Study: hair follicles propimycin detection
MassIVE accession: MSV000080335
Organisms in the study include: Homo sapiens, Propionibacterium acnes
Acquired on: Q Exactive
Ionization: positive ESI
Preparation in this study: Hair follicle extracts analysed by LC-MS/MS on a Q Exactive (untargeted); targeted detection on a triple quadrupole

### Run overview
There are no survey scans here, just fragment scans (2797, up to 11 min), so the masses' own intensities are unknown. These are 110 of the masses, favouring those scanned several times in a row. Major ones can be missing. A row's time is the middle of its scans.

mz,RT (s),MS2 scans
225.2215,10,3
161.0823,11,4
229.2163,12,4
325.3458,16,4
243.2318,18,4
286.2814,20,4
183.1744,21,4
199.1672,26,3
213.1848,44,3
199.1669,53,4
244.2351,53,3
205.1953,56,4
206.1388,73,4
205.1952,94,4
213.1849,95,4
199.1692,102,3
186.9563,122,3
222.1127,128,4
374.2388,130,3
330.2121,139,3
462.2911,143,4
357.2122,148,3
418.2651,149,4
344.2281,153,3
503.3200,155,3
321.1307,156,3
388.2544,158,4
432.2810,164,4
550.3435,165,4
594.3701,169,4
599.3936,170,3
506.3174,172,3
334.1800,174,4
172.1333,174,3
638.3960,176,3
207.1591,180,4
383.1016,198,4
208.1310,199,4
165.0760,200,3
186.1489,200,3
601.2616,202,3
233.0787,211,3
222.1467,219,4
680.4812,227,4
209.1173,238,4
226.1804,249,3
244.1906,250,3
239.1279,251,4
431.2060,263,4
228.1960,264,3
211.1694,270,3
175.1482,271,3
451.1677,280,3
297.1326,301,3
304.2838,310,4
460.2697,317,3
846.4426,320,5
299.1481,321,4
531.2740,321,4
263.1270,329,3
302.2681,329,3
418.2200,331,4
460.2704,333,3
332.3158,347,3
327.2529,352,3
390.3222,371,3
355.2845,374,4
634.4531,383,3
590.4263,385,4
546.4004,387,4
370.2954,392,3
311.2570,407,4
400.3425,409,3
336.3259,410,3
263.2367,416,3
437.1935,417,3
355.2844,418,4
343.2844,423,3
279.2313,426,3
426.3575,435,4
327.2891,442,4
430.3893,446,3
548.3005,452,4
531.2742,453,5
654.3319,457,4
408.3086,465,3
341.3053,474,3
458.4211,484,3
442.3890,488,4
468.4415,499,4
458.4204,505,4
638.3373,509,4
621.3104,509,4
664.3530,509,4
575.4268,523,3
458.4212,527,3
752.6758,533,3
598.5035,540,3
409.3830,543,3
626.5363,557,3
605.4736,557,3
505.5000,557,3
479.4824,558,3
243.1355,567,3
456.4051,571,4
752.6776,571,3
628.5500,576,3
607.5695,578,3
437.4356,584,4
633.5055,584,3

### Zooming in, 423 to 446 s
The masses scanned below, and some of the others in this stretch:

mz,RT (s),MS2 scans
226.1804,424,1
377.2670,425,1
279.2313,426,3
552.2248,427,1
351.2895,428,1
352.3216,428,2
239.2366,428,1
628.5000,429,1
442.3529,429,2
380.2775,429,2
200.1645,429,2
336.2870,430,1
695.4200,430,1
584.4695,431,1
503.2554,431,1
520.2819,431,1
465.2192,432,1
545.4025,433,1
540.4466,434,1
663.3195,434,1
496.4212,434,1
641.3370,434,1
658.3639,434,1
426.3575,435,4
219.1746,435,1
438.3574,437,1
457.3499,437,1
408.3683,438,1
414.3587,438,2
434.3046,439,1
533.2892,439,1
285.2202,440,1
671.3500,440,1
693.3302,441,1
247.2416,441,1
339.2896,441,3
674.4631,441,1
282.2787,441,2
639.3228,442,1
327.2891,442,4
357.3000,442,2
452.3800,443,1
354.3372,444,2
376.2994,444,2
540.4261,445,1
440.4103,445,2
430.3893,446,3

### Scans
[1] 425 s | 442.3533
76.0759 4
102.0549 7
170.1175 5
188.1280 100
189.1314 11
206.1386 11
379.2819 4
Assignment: C25H48NO5+; most likely C25H47NO5 as [M+H]+. No structure assigned. Estimated probability 0.96. Class: Fatty Acyls.
Peak assignments:
- m/z 206.1386 C9H20NO4+
- m/z 188.1280 C9H18NO3+
- m/z 170.1175 C9H16NO2+
- m/z 102.0549 C4H8NO2+

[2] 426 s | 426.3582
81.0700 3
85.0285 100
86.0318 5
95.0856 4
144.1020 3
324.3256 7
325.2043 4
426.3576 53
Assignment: CAR 18:1, C25H47NO4, [M+H]+; acylcarnitine by its class-specific fragments.
Peak assignments:
- m/z 426.3576 precursor
- m/z 324.3256 C21H42NO+
- m/z 85.0285 C4H5O2+

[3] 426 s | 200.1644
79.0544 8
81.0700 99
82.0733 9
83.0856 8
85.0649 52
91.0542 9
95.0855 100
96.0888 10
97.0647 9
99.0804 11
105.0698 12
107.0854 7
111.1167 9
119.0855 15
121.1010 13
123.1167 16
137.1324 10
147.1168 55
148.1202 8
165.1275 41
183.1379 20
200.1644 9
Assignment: Ion formula C11H22NO2+; adduct and structure open. Estimated probability 0.96.
Peak assignments:
- m/z 200.1644 precursor
- m/z 183.1379 C11H19O2+ (loss of NH3)
- m/z 165.1275 C11H17O+ (loss of H2O + NH3)
- m/z 147.1168 C11H15+ (loss of 2 H2O + NH3)
- m/z 137.1324 C10H17+ (loss of CH5NO2)
- m/z 119.0855 C9H11+
- m/z 111.1167 C8H15+ (loss of C3H7NO2)
- m/z 107.0854 C8H11+
- m/z 105.0698 C8H9+
- m/z 99.0804 C6H11O+
- m/z 97.0647 C6H9O+
- m/z 95.0855 C7H11+
- m/z 91.0542 C7H7+
- m/z 85.0649 C5H9O+
- m/z 83.0856 C6H11+
- m/z 81.0700 C6H9+
- m/z 79.0544 C6H7+

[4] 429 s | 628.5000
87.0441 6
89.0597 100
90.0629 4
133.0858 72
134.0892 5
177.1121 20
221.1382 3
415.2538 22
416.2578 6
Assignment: C32H70NO10+; most likely C32H66O10 as [M+NH4]+. No structure assigned. Estimated probability 0.93. Class: Organooxygen compounds.
Peak assignments:
- m/z 415.2538 C18H39O10+
- m/z 177.1121 C8H17O4+
- m/z 133.0858 C6H13O3+
- m/z 89.0597 C4H9O2+
- m/z 87.0441 C4H7O2+
Chance of each structure for C32H66O10 [M+NH4]+:
- CCCCCCCCCCCCCCOCCOCCOCCOCCOCCOCCOCCOCCOCCO (0.50)
- something else (0.50)

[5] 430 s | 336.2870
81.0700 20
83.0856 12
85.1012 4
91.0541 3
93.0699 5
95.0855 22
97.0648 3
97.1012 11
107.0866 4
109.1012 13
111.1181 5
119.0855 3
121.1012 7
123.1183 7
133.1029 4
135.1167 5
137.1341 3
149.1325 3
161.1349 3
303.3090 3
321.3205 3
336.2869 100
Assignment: Likely Heptadecanoyl Ethanolamide, CCCCCCCCCCCCCCCCC(=O)NCCO or a close isomer (C19H39NO2, [M+Na]+). Another ion of the same compound would help confirm this. Estimated probability 0.73.
Peak assignments:
- m/z 336.2869 precursor
- m/z 149.1325 C11H17+
- m/z 119.0855 C9H11+
- m/z 109.1012 C8H13+
- m/z 97.1012 C7H13+
- m/z 97.0648 C6H9O+
- m/z 95.0855 C7H11+
- m/z 93.0699 C7H9+
- m/z 91.0541 C7H7+
- m/z 85.1012 C6H13+
- m/z 83.0856 C6H11+
- m/z 81.0700 C6H9+

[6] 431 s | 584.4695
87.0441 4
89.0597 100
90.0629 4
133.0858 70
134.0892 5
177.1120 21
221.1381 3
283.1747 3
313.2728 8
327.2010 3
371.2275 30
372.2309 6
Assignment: [M+NH4]+ of C30H62O9; a weak lead is CCCCCCCCCCCCCCOCCOCCOCCOCCOCCOCCOCCOCCO or something close to it. Estimated probability 0.59. Class: Organooxygen compounds.
Peak assignments:
- m/z 371.2275 C16H35O9+
- m/z 313.2728 C19H37O3+
- m/z 177.1120 C8H17O4+
- m/z 133.0858 C6H13O3+
- m/z 89.0597 C4H9O2+

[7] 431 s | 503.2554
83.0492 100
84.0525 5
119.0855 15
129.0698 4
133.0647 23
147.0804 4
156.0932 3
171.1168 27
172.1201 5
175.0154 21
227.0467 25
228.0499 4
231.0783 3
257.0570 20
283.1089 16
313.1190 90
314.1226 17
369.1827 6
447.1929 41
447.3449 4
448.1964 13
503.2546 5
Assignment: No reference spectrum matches. No formula scored well. Neutral losses: C4H8 to 447.1929. By mass alone: 171.1168 C13H15+, 119.0855 C9H11+, 83.0492 C5H7O+.

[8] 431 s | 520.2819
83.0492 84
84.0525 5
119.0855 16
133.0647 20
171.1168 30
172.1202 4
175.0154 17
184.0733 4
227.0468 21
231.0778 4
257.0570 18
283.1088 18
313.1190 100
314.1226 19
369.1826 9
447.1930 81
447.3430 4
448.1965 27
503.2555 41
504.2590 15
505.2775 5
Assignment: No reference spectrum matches. No formula scored well. Neutral losses: NH3 to 503.2555. By mass alone: 171.1168 C13H15+, 119.0855 C9H11+, 83.0492 C5H7O+.

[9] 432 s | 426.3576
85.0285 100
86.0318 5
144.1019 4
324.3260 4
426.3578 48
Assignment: Ion formula C25H48NO4+; adduct and structure open. Estimated probability 1.00.
Peak assignments:
- m/z 426.3578 precursor
- m/z 85.0285 C4H5O2+

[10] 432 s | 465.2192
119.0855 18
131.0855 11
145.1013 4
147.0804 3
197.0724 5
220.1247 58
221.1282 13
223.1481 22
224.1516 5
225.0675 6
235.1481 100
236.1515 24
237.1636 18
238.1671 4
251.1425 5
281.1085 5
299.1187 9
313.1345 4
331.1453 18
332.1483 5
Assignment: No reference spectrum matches. Candidate ion formulas, none certain: C18H33N4O10+, score 0.12. By mass alone: 131.0855 C10H11+, 119.0855 C9H11+.

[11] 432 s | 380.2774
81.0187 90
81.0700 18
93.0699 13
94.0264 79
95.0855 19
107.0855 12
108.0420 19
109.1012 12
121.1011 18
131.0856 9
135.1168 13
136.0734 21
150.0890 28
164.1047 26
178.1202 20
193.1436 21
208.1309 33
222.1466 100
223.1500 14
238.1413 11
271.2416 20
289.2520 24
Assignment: C20H39NNaO4+; most likely C20H39NO4 as [M+Na]+. No structure assigned. Estimated probability 0.78.
Peak assignments:
- m/z 289.2520 C20H33O+
- m/z 238.1413 C11H21NNaO3+
- m/z 222.1466 C11H21NNaO2+
- m/z 208.1309 C10H19NNaO2+
- m/z 193.1436 C9H21O4+
- m/z 178.1202 C9H17NNaO+
- m/z 164.1047 C8H15NNaO+
- m/z 150.0890 C7H13NNaO+
- m/z 136.0734 C6H11NNaO+
- m/z 131.0856 C10H11+
- m/z 109.1012 C8H13+
- m/z 108.0420 C4H7NNaO+
- m/z 107.0855 C8H11+
- m/z 95.0855 C7H11+
- m/z 94.0264 C3H5NNaO+
- m/z 93.0699 C7H9+
- m/z 81.0700 C6H9+

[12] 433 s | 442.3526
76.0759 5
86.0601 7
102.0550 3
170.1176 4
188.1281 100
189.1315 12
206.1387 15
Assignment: C25H48NO5+; most likely C25H47NO5 as [M+H]+. No structure assigned. Estimated probability 0.96.
Peak assignments:
- m/z 206.1387 C9H20NO4+
- m/z 188.1281 C9H18NO3+
- m/z 170.1176 C9H16NO2+
- m/z 86.0601 C4H8NO+
- m/z 76.0759 C3H10NO+

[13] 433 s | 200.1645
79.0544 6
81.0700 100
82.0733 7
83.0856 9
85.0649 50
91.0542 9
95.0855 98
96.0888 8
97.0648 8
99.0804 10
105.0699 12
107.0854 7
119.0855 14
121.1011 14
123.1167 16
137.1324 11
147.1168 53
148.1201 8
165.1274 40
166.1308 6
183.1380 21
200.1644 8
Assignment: Ion formula C11H22NO2+; adduct and structure open. Estimated probability 0.96.
Peak assignments:
- m/z 200.1644 precursor
- m/z 183.1380 C11H19O2+ (loss of NH3)
- m/z 165.1274 C11H17O+ (loss of H2O + NH3)
- m/z 147.1168 C11H15+ (loss of 2 H2O + NH3)
- m/z 137.1324 C10H17+ (loss of CH5NO2)
- m/z 119.0855 C9H11+
- m/z 107.0854 C8H11+
- m/z 105.0699 C8H9+
- m/z 99.0804 C6H11O+
- m/z 97.0648 C6H9O+
- m/z 95.0855 C7H11+
- m/z 91.0542 C7H7+
- m/z 85.0649 C5H9O+
- m/z 83.0856 C6H11+
- m/z 81.0700 C6H9+
- m/z 79.0544 C6H7+

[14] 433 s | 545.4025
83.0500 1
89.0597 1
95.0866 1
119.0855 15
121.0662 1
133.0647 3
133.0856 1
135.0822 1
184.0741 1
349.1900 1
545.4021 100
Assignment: C28H58NaO8+; most likely C28H58O8 as [M+Na]+. No structure assigned. Another ion of the same compound would help confirm this. Estimated probability 0.85.
Peak assignments:
- m/z 545.4021 precursor
- m/z 133.0647 C9H9O+
- m/z 119.0855 C9H11+
- m/z 83.0500 C5H7O+

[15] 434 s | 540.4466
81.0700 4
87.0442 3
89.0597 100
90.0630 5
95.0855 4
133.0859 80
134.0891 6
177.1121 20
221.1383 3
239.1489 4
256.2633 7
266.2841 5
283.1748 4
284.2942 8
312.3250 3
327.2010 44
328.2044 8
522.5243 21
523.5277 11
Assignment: Elutes with scan 14, and the two masses fit one molecule, C28H58O8, as [M+Na]+ there and [M+NH4]+ here. [M+NH4]+ of C28H58O8; a weak lead is CCCCCCCCCCCCCCOCCOCCOCCOCCOCCOCCOCCO or something close to it. Estimated probability 0.57.
Peak assignments:
- m/z 327.2010 C14H31O8+
- m/z 284.2942 C18H38NO+
- m/z 283.1748 C12H27O7+
- m/z 266.2841 C18H36N+
- m/z 256.2633 C16H34NO+
- m/z 239.1489 C10H23O6+

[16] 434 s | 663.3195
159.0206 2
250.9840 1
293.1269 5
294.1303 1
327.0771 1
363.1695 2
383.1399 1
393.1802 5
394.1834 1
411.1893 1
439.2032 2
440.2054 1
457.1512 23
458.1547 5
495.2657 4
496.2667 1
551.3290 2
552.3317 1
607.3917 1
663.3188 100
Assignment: Best ion formula, uncertain: C33H54NaO8P2+. Estimated probability 0.69.
Peak assignments:
- m/z 663.3188 precursor
- m/z 457.1512 C19H32NaO7P2+
Chance of each structure for C33H54O8P2 [M+Na]+:
- CC(C)(C)c1ccc(OP(O)OCC(CO)(CO)COP(O)Oc2ccc(C(C)(C)C)cc2C(C)(C)C)c(C(C)(C)C)c1 (0.44)
- CC(C)(C)c1cccc(C(C)(C)C)c1OP(O)OCC(CO)(CO)COP(O)Oc1c(C(C)(C)C)cccc1C(C)(C)C (0.07)
- something else (0.49)

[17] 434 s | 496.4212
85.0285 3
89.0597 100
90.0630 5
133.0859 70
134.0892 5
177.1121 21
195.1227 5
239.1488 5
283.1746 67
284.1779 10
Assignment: C26H58NO7+; most likely C26H54O7 as [M+NH4]+. No structure assigned. Estimated probability 0.91. Class: Organooxygen compounds.
Peak assignments:
- m/z 283.1746 C12H27O7+
- m/z 239.1488 C10H23O6+
- m/z 195.1227 C8H19O5+

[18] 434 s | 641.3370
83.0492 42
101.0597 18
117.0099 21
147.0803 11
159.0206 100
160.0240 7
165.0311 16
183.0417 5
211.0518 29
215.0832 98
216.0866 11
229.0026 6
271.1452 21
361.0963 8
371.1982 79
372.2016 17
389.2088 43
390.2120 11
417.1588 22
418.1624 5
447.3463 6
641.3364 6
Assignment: C33H55O8P2+; most likely C33H54O8P2 as [M+H]+. No structure assigned. Estimated probability 0.89.
Peak assignments:
- m/z 641.3364 precursor
- m/z 447.3463 C28H47O4+
- m/z 417.1588 C19H31O6P2+
- m/z 371.1982 C19H32O5P+
- m/z 361.0963 C15H23O6P2+
- m/z 271.1452 C14H24O3P+
- m/z 229.0026 C5H11O6P2+
- m/z 215.0832 C10H16O3P+
- m/z 211.0518 C10H12O3P+
- m/z 183.0417 C5H12O5P+
- m/z 165.0311 C5H10O4P+
- m/z 159.0206 C6H8O3P+
- m/z 147.0803 C10H11O+
- m/z 101.0597 C5H9O2+
- m/z 83.0492 C5H7O+
Chance of each structure for C33H54O8P2 [M+H]+:
- CC(C)(C)c1ccc(OP(O)OCC(CO)(CO)COP(O)Oc2ccc(C(C)(C)C)cc2C(C)(C)C)c(C(C)(C)C)c1 (0.49)
- CC(C)(C)c1cccc(C(C)(C)C)c1OP(O)OCC(CO)(CO)COP(O)Oc1c(C(C)(C)C)cccc1C(C)(C)C (0.16)
- something else (0.35)

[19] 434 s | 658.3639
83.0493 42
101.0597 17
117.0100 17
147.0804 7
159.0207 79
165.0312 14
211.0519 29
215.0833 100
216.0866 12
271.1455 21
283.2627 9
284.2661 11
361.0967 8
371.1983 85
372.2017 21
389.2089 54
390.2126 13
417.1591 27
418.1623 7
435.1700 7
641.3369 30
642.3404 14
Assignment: Appears at about the same time as scan 18, and the two masses fit one molecule, C33H54O8P2, as [M+H]+ there and [M+NH4]+ here. So this ion is probably C33H58NO8P2+.
Peak assignments:
- m/z 641.3369 C33H55O8P2+ (loss of NH3)
- m/z 435.1700 C19H33O7P2+
- m/z 417.1591 C19H31O6P2+
- m/z 371.1983 C19H32O5P+
- m/z 361.0967 C15H23O6P2+
- m/z 283.2627 C18H35O2+
- m/z 271.1455 C14H24O3P+
- m/z 215.0833 C10H16O3P+
- m/z 211.0519 C10H12O3P+
- m/z 165.0312 C5H10O4P+
- m/z 159.0207 C6H8O3P+
- m/z 147.0804 C10H11O+
- m/z 101.0597 C5H9O2+
- m/z 83.0493 C5H7O+
Chance of each structure for C33H54O8P2 [M+NH4]+:
- CC(C)(C)c1ccc(OP(O)OCC(CO)(CO)COP(O)Oc2ccc(C(C)(C)C)cc2C(C)(C)C)c(C(C)(C)C)c1 (0.48)
- something else (0.52)

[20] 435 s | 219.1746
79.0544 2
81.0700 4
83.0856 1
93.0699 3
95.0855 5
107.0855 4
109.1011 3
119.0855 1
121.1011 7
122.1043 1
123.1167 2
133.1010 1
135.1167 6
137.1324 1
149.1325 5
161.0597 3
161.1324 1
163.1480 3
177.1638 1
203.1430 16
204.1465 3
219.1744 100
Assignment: C15H23O+; most likely C15H22O as [M+H]+. No structure assigned. Estimated probability 0.70.
Peak assignments:
- m/z 219.1744 precursor
- m/z 203.1430 C14H19O+ (loss of CH4)
- m/z 177.1638 C13H21+ (loss of C2H2O)
- m/z 163.1480 C12H19+ (loss of C3H4O)
- m/z 161.1324 C12H17+ (loss of C3H6O)
- m/z 149.1325 C11H17+ (loss of C4H6O)
- m/z 137.1324 C10H17+ (loss of C5H6O)
- m/z 133.1010 C10H13+ (loss of C5H10O)
- m/z 119.0855 C9H11+
- m/z 109.1011 C8H13+
- m/z 107.0855 C8H11+
- m/z 95.0855 C7H11+
- m/z 93.0699 C7H9+
- m/z 83.0856 C6H11+
- m/z 81.0700 C6H9+
- m/z 79.0544 C6H7+

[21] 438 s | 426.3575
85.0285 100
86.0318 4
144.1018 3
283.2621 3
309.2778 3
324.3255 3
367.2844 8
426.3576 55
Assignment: Ion formula C25H48NO4+; adduct and structure open. Estimated probability 1.00.
Peak assignments:
- m/z 426.3576 precursor
- m/z 367.2844 C22H39O4+ (loss of C3H9N)
- m/z 85.0285 C4H5O2+

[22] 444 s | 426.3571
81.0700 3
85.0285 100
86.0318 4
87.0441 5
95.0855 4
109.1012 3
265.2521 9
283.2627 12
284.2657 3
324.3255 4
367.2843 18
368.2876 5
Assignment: Ion formula C25H48NO4+; adduct and structure open. Estimated probability 1.00.
Peak assignments:
- m/z 367.2843 C22H39O4+ (loss of C3H9N)
- m/z 283.2627 C18H35O2+
- m/z 265.2521 C18H33O+
- m/z 87.0441 C4H7O2+
- m/z 85.0285 C4H5O2+

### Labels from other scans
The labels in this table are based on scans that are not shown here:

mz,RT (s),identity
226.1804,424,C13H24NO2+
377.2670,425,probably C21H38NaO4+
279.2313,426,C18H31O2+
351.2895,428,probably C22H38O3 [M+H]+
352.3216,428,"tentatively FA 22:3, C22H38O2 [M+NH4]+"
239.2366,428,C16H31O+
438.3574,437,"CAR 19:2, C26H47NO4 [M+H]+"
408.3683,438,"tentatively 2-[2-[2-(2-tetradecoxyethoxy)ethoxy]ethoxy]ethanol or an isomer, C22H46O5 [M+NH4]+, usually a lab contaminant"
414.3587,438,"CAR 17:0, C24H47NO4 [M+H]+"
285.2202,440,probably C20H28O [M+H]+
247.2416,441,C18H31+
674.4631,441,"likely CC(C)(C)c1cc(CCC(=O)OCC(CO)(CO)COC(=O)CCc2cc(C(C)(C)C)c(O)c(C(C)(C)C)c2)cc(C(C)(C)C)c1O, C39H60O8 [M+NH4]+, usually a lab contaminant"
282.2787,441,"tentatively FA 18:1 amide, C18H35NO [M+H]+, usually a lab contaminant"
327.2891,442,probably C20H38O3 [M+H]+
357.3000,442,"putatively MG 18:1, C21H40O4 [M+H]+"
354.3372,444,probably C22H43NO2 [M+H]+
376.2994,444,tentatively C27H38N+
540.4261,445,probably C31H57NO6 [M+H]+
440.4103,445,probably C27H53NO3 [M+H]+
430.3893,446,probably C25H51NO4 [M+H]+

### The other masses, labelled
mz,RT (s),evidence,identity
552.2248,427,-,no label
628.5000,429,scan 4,probably C32H66O10 [M+NH4]+
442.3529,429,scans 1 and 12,probably C25H47NO5 [M+H]+
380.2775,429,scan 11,probably C20H39NO4 [M+Na]+
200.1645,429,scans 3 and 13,C11H22NO2+
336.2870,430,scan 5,"likely Heptadecanoyl Ethanolamide or an isomer, C19H39NO2 [M+Na]+"
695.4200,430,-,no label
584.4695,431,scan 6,"tentatively CCCCCCCCCCCCCCOCCOCCOCCOCCOCCOCCOCCOCCO or an isomer, C30H62O9 [M+NH4]+, usually a lab contaminant"
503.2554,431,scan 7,no label
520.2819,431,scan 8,no label
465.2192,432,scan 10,no label
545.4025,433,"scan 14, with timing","probably [M+Na]+ of the molecule that gives 540.4466 (tentatively CCCCCCCCCCCCCCOCCOCCOCCOCCOCCOCCOCCO or an isomer), usually a lab contaminant"
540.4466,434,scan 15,"tentatively CCCCCCCCCCCCCCOCCOCCOCCOCCOCCOCCOCCO or an isomer, C28H58O8 [M+NH4]+, usually a lab contaminant"
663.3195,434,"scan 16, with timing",probably [M+Na]+ of the molecule that gives 641.3370 (C33H54O8P2)
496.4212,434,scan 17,"probably C26H54O7 [M+NH4]+, in a PEG-type series, so probably a contaminant"
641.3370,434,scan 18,probably C33H54O8P2 [M+H]+
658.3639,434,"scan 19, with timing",probably [M+NH4]+ of the molecule that gives 641.3370 (C33H54O8P2)
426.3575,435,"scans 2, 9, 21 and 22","CAR 18:1, C25H47NO4 [M+H]+"
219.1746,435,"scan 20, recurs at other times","probably C15H22O [M+H]+ (perhaps background, or a peak's tail)"
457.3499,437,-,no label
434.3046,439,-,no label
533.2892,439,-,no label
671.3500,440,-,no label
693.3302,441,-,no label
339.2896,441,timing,probably [M+H-H2O]+ of the molecule that gives 357.3000 (putatively MG 18:1)
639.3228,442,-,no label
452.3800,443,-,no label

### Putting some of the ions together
- At 434 s, 2 masses probably come from one molecule, tentatively CCCCCCCCCCCCCCOCCOCCOCCOCCOCCOCCOCCO or an isomer (C28H58O8), usually a lab contaminant: 540.4466 [M+NH4]+ and 545.4025 [M+Na]+.
- At 434 s, 3 masses probably come from one molecule, C33H54O8P2: 641.3370 [M+H]+, 663.3195 [M+Na]+ and 658.3639 [M+NH4]+.
- At 442 s, 2 masses probably come from one molecule, putatively MG 18:1 (C21H40O4): 357.3000 [M+H]+ and 339.2896 [M+H-H2O]+.